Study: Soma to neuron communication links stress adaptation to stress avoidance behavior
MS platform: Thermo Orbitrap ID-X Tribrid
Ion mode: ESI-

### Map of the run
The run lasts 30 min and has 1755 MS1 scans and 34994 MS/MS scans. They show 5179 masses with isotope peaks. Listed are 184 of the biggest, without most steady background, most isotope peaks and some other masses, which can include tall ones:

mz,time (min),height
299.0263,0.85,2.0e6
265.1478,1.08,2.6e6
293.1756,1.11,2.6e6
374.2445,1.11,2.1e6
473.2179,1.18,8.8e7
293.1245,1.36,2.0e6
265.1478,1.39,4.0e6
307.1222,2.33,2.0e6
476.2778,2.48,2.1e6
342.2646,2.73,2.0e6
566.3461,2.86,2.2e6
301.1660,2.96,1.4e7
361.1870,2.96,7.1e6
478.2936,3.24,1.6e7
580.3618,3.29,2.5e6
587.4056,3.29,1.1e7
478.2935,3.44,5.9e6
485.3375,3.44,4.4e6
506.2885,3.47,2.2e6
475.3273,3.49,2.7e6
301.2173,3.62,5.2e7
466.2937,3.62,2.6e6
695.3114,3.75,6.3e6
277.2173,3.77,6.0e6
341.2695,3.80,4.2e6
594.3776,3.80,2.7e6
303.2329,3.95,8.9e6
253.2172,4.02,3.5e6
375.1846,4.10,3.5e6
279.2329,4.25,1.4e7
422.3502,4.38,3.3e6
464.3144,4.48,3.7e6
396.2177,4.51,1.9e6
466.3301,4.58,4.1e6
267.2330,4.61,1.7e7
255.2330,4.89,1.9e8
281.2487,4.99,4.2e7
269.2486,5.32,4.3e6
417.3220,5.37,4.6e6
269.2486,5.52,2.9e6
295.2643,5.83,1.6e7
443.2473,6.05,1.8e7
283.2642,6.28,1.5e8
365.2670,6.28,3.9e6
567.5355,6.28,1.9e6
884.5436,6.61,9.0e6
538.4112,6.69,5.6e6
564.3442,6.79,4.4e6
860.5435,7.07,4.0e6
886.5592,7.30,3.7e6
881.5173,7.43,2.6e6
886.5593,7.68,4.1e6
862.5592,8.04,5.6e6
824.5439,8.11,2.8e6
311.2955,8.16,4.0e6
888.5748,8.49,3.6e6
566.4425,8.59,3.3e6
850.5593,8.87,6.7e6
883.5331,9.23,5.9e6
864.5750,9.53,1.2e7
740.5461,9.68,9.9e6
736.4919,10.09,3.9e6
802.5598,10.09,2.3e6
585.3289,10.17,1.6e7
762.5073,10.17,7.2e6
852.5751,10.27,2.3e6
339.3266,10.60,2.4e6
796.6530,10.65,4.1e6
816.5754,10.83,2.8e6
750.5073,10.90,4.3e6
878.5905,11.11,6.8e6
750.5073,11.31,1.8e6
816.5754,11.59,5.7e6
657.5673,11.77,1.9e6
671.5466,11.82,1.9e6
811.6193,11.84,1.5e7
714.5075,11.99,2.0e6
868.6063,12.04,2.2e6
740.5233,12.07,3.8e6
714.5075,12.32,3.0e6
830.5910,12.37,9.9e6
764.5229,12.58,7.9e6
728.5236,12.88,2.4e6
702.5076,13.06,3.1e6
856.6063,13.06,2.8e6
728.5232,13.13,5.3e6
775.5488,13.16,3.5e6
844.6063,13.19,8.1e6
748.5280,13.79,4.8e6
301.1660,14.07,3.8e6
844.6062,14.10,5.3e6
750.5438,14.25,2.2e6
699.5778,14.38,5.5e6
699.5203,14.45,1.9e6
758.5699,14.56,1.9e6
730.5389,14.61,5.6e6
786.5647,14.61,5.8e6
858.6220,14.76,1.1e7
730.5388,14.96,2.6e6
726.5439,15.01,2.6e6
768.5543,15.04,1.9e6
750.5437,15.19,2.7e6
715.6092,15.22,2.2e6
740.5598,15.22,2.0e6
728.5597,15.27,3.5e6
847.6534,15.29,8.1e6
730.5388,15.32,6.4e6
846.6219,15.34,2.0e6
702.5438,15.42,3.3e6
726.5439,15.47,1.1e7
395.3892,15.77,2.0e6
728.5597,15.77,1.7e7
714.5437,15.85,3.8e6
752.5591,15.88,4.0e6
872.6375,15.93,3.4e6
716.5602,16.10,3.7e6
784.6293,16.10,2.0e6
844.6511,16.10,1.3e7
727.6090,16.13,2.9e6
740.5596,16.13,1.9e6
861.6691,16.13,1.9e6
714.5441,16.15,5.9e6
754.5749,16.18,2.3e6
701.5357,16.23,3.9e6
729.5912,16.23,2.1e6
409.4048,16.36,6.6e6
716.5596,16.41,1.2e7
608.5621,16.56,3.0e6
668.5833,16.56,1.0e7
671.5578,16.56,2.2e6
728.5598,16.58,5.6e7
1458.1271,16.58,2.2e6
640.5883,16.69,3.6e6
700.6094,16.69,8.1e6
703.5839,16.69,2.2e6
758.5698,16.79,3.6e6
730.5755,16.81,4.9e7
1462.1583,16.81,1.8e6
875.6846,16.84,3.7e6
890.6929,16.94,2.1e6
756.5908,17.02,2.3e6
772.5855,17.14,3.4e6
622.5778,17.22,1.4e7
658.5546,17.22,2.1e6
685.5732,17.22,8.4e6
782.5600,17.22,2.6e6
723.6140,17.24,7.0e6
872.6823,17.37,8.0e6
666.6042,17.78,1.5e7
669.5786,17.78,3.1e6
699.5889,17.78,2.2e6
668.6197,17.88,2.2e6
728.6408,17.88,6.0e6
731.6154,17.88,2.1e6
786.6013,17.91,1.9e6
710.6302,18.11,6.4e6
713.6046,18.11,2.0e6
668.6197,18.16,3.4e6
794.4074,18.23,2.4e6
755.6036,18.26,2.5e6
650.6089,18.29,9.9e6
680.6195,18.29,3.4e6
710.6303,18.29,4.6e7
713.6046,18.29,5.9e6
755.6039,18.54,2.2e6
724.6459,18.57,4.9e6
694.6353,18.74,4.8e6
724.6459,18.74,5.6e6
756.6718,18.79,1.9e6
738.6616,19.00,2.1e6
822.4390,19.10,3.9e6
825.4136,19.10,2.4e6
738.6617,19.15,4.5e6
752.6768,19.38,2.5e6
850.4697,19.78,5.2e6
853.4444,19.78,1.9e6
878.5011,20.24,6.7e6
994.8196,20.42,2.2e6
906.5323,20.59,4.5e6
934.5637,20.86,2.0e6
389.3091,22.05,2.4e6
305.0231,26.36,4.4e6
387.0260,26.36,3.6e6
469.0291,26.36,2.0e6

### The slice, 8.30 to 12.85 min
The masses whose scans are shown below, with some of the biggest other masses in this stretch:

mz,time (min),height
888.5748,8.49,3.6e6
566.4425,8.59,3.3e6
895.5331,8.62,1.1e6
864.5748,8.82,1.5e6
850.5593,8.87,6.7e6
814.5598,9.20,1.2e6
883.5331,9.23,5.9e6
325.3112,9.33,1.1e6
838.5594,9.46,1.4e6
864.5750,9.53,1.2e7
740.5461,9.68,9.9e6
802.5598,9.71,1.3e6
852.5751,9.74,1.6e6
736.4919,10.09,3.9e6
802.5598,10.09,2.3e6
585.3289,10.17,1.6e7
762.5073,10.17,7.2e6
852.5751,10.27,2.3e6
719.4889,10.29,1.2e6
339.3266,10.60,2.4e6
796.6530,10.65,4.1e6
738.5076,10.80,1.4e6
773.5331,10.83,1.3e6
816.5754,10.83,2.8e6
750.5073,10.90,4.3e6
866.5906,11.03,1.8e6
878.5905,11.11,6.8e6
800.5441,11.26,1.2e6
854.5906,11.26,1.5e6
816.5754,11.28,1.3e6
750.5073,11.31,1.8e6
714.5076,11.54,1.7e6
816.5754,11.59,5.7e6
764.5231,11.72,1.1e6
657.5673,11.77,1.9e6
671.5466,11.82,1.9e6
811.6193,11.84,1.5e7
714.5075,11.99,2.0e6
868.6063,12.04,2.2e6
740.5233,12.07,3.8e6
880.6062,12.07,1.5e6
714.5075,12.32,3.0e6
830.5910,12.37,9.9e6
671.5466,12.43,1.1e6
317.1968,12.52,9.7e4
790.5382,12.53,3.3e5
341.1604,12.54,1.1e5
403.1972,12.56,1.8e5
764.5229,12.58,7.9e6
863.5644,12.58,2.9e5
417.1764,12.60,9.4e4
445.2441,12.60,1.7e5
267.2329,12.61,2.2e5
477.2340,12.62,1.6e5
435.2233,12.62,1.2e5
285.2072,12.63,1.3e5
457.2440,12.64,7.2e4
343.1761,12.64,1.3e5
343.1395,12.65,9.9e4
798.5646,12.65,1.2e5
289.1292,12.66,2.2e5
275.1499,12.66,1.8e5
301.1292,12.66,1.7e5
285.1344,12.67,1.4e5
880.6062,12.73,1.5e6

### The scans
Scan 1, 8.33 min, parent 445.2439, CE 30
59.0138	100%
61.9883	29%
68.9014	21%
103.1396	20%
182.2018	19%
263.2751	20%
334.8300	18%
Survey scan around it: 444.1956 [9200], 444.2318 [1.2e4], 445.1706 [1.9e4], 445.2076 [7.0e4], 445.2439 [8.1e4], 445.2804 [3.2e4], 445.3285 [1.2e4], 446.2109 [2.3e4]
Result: Tentative composition C22H37O9-. This scan alone may not settle the call. The spectrum may be mixed.
Annotated peaks: 59.0138 C2H3O2-

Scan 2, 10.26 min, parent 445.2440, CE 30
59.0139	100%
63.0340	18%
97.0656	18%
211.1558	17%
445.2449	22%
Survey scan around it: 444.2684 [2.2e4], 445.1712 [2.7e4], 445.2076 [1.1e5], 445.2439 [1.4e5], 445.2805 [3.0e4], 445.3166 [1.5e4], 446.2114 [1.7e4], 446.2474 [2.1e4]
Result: Tentative composition C22H37O9-. This scan alone may not settle the call. The spectrum may be mixed.
Annotated peaks: 59.0139 C2H3O2-; 97.0656 C6H9O-; 445.2449 C22H37O9- precursor

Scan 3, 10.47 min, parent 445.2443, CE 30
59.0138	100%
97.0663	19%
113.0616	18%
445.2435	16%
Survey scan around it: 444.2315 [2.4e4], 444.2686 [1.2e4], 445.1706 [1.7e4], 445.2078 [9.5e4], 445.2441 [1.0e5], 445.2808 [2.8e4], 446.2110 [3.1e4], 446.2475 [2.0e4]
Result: Composition C22H37O9-; not identified further.
Annotated peaks: 59.0138 C2H3O2-; 97.0663 C6H9O-; 113.0616 C6H9O2-; 445.2435 C22H37O9- precursor

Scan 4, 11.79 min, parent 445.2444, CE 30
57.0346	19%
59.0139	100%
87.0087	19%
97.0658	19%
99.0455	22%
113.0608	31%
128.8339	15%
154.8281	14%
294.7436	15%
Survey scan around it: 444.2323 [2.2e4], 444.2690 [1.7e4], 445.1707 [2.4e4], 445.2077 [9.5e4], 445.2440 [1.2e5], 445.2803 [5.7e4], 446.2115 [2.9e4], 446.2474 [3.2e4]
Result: Tentative composition C22H37O9-. The spectrum may be mixed.
Annotated peaks: 57.0346 C3H5O-; 59.0139 C2H3O2-; 87.0087 C3H3O3-; 97.0658 C6H9O-; 99.0455 C5H7O2-; 113.0608 C6H9O2-

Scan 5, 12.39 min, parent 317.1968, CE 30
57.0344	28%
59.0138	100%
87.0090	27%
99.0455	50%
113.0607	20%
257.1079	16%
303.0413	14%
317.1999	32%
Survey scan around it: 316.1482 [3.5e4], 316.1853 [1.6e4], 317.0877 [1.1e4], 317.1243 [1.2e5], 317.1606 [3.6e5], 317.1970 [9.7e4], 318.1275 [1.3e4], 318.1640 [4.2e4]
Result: Composition C16H29O6-; not identified further.
Annotated peaks: 57.0344 C3H5O-; 59.0138 C2H3O2-; 87.0090 C3H3O3-; 99.0455 C5H7O2-; 113.0607 C6H9O2-; 317.1999 C16H29O6- precursor

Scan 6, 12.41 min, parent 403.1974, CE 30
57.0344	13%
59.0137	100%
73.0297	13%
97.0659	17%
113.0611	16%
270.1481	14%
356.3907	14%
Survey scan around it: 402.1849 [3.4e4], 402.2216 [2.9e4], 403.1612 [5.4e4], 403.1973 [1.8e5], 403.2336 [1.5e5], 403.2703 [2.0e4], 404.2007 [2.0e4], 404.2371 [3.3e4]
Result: Composition C19H31O9-; not identified further.
Annotated peaks: 57.0344 C3H5O-; 59.0137 C2H3O2-; 73.0297 C3H5O2-; 97.0659 C6H9O-; 113.0611 C6H9O2-; 270.1481 C14H22O5-•

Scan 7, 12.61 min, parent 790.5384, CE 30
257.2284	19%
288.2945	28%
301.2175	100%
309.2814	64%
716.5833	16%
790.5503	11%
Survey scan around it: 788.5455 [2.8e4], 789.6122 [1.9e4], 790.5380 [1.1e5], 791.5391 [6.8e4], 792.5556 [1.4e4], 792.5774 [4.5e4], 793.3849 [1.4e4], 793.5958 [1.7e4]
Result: Tentatively the lipid PE 40:6 (C45H78NO8P, [M-H]-).
Annotated peaks: 257.2284 C19H29-; 301.2175 C20H29O2-

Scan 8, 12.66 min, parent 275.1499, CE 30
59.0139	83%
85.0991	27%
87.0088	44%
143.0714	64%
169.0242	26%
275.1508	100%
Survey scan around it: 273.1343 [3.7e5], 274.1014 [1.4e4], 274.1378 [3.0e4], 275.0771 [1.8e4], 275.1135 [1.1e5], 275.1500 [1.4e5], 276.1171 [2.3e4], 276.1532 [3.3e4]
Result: Tentative composition C13H23O6-.
Annotated peaks: 59.0139 C2H3O2-; 87.0088 C3H3O3- loss of C10H20O3; 143.0714 C7H11O3- loss of C6H12O3; 275.1508 C13H23O6- precursor

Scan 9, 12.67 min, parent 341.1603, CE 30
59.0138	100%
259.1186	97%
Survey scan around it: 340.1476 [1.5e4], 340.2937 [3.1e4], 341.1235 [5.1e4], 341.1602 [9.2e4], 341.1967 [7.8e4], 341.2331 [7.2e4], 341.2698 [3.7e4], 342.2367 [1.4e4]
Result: Tentative composition C17H25O7-. This scan alone may not settle the call. The spectrum may be mixed.
Annotated peaks: 59.0138 C2H3O2-; 259.1186 C12H19O6- loss of C5H6O

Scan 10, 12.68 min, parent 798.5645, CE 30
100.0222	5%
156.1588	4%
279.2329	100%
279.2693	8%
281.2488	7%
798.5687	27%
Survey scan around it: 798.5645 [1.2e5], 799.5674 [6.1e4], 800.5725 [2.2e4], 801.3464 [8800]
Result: Likely formula C44H82NO9P ([M-H]-, ion C44H81NO9P-). Class: Glycerophospholipids.
Annotated peaks: 279.2329 C18H31O2-; 279.2693 C19H35O-; 281.2488 C18H33O2-; 798.5687 C44H81NO9P- precursor

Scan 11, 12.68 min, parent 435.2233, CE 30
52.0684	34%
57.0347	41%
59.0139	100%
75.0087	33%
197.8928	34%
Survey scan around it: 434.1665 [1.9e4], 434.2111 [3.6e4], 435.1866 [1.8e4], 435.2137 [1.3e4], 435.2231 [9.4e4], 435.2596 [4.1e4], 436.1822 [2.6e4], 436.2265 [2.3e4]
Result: Tentative composition C20H35O10-.
Annotated peaks: 57.0347 C3H5O-; 59.0139 C2H3O2-; 75.0087 C2H3O3-

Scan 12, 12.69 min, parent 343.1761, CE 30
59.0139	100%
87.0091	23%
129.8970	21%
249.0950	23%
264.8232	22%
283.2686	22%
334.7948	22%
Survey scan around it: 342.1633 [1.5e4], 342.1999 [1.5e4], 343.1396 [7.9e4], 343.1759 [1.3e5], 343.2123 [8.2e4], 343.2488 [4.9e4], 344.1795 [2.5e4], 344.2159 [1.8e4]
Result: Tentative composition C17H27O7-. The spectrum may be mixed.
Annotated peaks: 59.0139 C2H3O2-; 87.0091 C3H3O3-

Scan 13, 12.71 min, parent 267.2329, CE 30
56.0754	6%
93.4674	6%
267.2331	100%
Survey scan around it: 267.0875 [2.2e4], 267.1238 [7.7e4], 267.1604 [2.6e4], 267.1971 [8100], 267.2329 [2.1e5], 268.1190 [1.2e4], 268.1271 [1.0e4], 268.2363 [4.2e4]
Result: Tentative composition C17H31O2-. This scan alone may not settle the call.

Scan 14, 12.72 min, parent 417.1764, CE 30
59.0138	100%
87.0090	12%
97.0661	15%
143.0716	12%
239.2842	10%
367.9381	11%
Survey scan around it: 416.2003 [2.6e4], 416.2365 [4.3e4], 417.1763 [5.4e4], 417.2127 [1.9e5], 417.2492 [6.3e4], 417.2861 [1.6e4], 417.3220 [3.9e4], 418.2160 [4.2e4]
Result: Composition C19H29O10-; not identified further. This scan alone may not settle the call. The spectrum may be mixed.
Annotated peaks: 59.0138 C2H3O2-; 87.0090 C3H3O3-; 97.0661 C6H9O-; 143.0716 C7H11O3-

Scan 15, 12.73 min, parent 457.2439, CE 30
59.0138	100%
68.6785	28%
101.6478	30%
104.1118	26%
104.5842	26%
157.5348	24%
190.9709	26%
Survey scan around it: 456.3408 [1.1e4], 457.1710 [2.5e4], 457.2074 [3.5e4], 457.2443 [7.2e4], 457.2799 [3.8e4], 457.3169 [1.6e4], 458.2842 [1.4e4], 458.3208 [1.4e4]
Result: Tentative composition C23H37O9-. This scan alone may not settle the call. Much of the strong signal is not assigned to this ion. The spectrum may be mixed.

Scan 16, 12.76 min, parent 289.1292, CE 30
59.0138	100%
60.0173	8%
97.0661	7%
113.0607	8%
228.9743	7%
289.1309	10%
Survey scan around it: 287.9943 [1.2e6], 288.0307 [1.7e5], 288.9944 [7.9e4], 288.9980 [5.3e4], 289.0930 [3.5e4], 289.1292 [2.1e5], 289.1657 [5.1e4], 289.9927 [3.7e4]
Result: Tentative composition C13H21O7-. The spectrum may be mixed.
Annotated peaks: 59.0138 C2H3O2-; 97.0661 C6H9O- loss of C7H12O6; 113.0607 C6H9O2- loss of C7H12O5; 289.1309 C13H21O7- precursor

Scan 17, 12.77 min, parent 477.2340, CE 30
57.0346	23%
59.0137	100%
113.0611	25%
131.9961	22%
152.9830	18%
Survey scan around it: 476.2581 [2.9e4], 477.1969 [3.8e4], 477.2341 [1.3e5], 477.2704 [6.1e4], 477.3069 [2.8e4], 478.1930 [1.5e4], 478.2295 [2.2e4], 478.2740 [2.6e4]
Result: Tentative composition C22H37O11-. This scan alone may not settle the call. The spectrum may be mixed.
Annotated peaks: 57.0346 C3H5O-; 59.0137 C2H3O2-; 113.0611 C6H9O2-

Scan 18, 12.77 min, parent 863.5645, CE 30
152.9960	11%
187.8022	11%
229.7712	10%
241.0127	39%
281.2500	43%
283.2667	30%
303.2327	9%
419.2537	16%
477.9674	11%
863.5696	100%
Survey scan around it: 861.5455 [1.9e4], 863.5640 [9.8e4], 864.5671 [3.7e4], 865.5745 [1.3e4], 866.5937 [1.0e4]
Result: Composition C45H84O13P-; not identified further.

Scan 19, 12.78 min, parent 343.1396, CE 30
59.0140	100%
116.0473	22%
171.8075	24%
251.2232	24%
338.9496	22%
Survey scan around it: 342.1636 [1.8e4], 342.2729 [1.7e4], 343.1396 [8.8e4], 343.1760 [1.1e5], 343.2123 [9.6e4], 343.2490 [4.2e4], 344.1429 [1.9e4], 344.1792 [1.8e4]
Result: Tentative composition C16H23O8-. The spectrum may be mixed.
Annotated peaks: 59.0140 C2H3O2-

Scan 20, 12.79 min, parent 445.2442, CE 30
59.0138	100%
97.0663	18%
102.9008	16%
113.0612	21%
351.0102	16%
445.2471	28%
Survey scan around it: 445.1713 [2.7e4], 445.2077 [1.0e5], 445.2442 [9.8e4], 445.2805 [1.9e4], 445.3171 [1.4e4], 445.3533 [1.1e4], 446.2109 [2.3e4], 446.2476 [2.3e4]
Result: Tentative composition C22H37O9-. The spectrum may be mixed.
Annotated peaks: 59.0138 C2H3O2-; 97.0663 C6H9O-; 113.0612 C6H9O2-; 445.2471 C22H37O9- precursor

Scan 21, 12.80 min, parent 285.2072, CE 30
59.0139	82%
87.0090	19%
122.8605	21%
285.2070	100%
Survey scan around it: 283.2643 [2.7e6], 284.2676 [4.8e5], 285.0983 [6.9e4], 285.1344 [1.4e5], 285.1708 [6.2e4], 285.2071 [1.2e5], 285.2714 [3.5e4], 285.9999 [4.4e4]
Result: Likely formula C16H30O4 ([M-H]-, ion C16H29O4-). The spectrum may be mixed.
Annotated peaks: 59.0139 C2H3O2-; 87.0090 C3H3O3- loss of C13H26O; 285.2070 C16H29O4- precursor

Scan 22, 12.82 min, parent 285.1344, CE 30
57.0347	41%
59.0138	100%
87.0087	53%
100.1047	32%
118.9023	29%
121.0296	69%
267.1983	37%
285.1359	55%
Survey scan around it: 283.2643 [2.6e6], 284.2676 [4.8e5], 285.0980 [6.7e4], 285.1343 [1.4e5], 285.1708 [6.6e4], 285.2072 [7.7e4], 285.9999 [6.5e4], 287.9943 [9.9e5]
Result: Tentative composition C14H21O6-. The spectrum may be mixed.
Annotated peaks: 57.0347 C3H5O-; 59.0138 C2H3O2-; 87.0087 C3H3O3- loss of C11H18O3; 121.0296 C7H5O2- loss of C7H16O4; 285.1359 C14H21O6- precursor

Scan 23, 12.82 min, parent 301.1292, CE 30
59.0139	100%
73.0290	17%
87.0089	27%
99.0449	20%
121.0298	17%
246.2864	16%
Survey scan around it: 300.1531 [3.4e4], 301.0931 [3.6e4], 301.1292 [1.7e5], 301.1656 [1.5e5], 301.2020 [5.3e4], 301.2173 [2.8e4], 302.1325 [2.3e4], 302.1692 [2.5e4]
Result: Tentative composition C14H21O7-. The spectrum may be mixed.
Annotated peaks: 59.0139 C2H3O2-; 73.0290 C3H5O2-; 87.0089 C3H3O3-; 99.0449 C5H7O2-; 121.0298 C7H5O2- loss of C7H16O5

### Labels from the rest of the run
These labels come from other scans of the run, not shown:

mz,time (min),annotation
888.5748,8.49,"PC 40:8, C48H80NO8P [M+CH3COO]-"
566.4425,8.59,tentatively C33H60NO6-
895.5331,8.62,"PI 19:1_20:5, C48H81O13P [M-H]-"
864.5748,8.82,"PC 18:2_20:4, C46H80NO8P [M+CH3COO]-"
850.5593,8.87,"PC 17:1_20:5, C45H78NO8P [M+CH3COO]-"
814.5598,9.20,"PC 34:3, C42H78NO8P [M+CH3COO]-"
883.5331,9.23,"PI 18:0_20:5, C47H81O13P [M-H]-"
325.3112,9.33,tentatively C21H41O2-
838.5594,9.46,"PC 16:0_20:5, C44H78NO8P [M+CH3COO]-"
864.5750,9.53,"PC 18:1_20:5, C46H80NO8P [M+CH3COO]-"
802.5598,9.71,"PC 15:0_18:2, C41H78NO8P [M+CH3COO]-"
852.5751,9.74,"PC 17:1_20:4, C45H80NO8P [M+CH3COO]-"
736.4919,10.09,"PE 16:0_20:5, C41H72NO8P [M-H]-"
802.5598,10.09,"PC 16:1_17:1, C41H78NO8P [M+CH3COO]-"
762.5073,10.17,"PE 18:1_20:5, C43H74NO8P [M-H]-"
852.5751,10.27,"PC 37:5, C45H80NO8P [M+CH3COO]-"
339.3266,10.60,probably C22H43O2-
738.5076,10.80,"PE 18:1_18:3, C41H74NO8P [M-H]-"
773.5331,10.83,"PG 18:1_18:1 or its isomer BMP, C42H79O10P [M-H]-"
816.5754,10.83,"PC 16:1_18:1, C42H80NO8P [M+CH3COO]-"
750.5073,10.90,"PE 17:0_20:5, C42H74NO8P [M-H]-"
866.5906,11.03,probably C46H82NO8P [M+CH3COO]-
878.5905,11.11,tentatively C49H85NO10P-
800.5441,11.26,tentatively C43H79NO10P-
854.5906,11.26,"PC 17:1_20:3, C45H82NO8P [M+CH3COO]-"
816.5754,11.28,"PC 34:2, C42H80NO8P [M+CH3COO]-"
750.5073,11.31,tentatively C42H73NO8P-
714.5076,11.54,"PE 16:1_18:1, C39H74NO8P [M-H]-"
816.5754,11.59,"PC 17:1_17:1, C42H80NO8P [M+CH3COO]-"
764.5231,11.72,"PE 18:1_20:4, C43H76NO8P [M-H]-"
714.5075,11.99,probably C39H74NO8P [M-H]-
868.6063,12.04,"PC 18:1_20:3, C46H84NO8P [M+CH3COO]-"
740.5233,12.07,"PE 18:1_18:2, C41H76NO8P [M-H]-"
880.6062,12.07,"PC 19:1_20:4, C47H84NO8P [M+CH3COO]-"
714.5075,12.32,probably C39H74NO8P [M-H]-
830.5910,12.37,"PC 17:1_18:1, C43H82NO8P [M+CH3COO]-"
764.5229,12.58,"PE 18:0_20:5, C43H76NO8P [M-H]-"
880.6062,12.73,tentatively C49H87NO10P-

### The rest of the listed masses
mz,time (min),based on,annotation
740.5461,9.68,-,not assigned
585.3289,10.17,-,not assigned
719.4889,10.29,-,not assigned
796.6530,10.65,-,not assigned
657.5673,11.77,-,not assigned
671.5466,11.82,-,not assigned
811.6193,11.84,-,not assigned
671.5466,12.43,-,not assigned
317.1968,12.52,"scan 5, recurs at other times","C16H29O6- (perhaps background, or a peak's tail)"
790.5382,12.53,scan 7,"tentatively PE 40:6, C45H78NO8P [M-H]-"
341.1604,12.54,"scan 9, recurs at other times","tentatively C17H25O7- (the spectrum may be mixed) (perhaps background, or a peak's tail)"
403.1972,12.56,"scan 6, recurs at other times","C19H31O9- (perhaps background, or a peak's tail)"
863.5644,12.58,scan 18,probably C45H84O13P-
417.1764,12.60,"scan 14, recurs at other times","probably C19H29O10- (the spectrum may be mixed) (perhaps background, or a peak's tail)"
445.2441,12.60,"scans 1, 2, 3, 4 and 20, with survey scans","probably an isotope peak of 443.2473, and not the ion that its scan alone suggests"
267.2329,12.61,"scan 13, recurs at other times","tentatively C17H31O2- (perhaps background, or a peak's tail)"
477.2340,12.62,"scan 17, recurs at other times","tentatively C22H37O11- (the spectrum may be mixed) (perhaps background, or a peak's tail)"
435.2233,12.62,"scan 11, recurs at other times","tentatively C20H35O10- (perhaps background, or a peak's tail)"
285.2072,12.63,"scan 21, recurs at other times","probably C16H30O4 [M-H]- (the spectrum may be mixed) (perhaps background, or a peak's tail)"
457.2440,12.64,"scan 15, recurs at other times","tentatively C23H37O9- (the spectrum may be mixed) (perhaps background, or a peak's tail)"
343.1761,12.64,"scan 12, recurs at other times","tentatively C17H27O7- (the spectrum may be mixed) (perhaps background, or a peak's tail)"
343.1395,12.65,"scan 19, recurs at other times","tentatively C16H23O8- (the spectrum may be mixed) (perhaps background, or a peak's tail)"
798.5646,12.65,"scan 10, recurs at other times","probably C44H82NO9P [M-H]- (perhaps background, or a peak's tail)"
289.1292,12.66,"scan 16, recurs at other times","tentatively C13H21O7- (the spectrum may be mixed) (perhaps background, or a peak's tail)"
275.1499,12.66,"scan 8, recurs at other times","tentatively C13H23O6- (perhaps background, or a peak's tail)"
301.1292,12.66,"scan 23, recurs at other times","tentatively C14H21O7- (the spectrum may be mixed) (perhaps background, or a peak's tail)"
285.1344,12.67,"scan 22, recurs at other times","tentatively C14H21O6- (the spectrum may be mixed) (perhaps background, or a peak's tail)"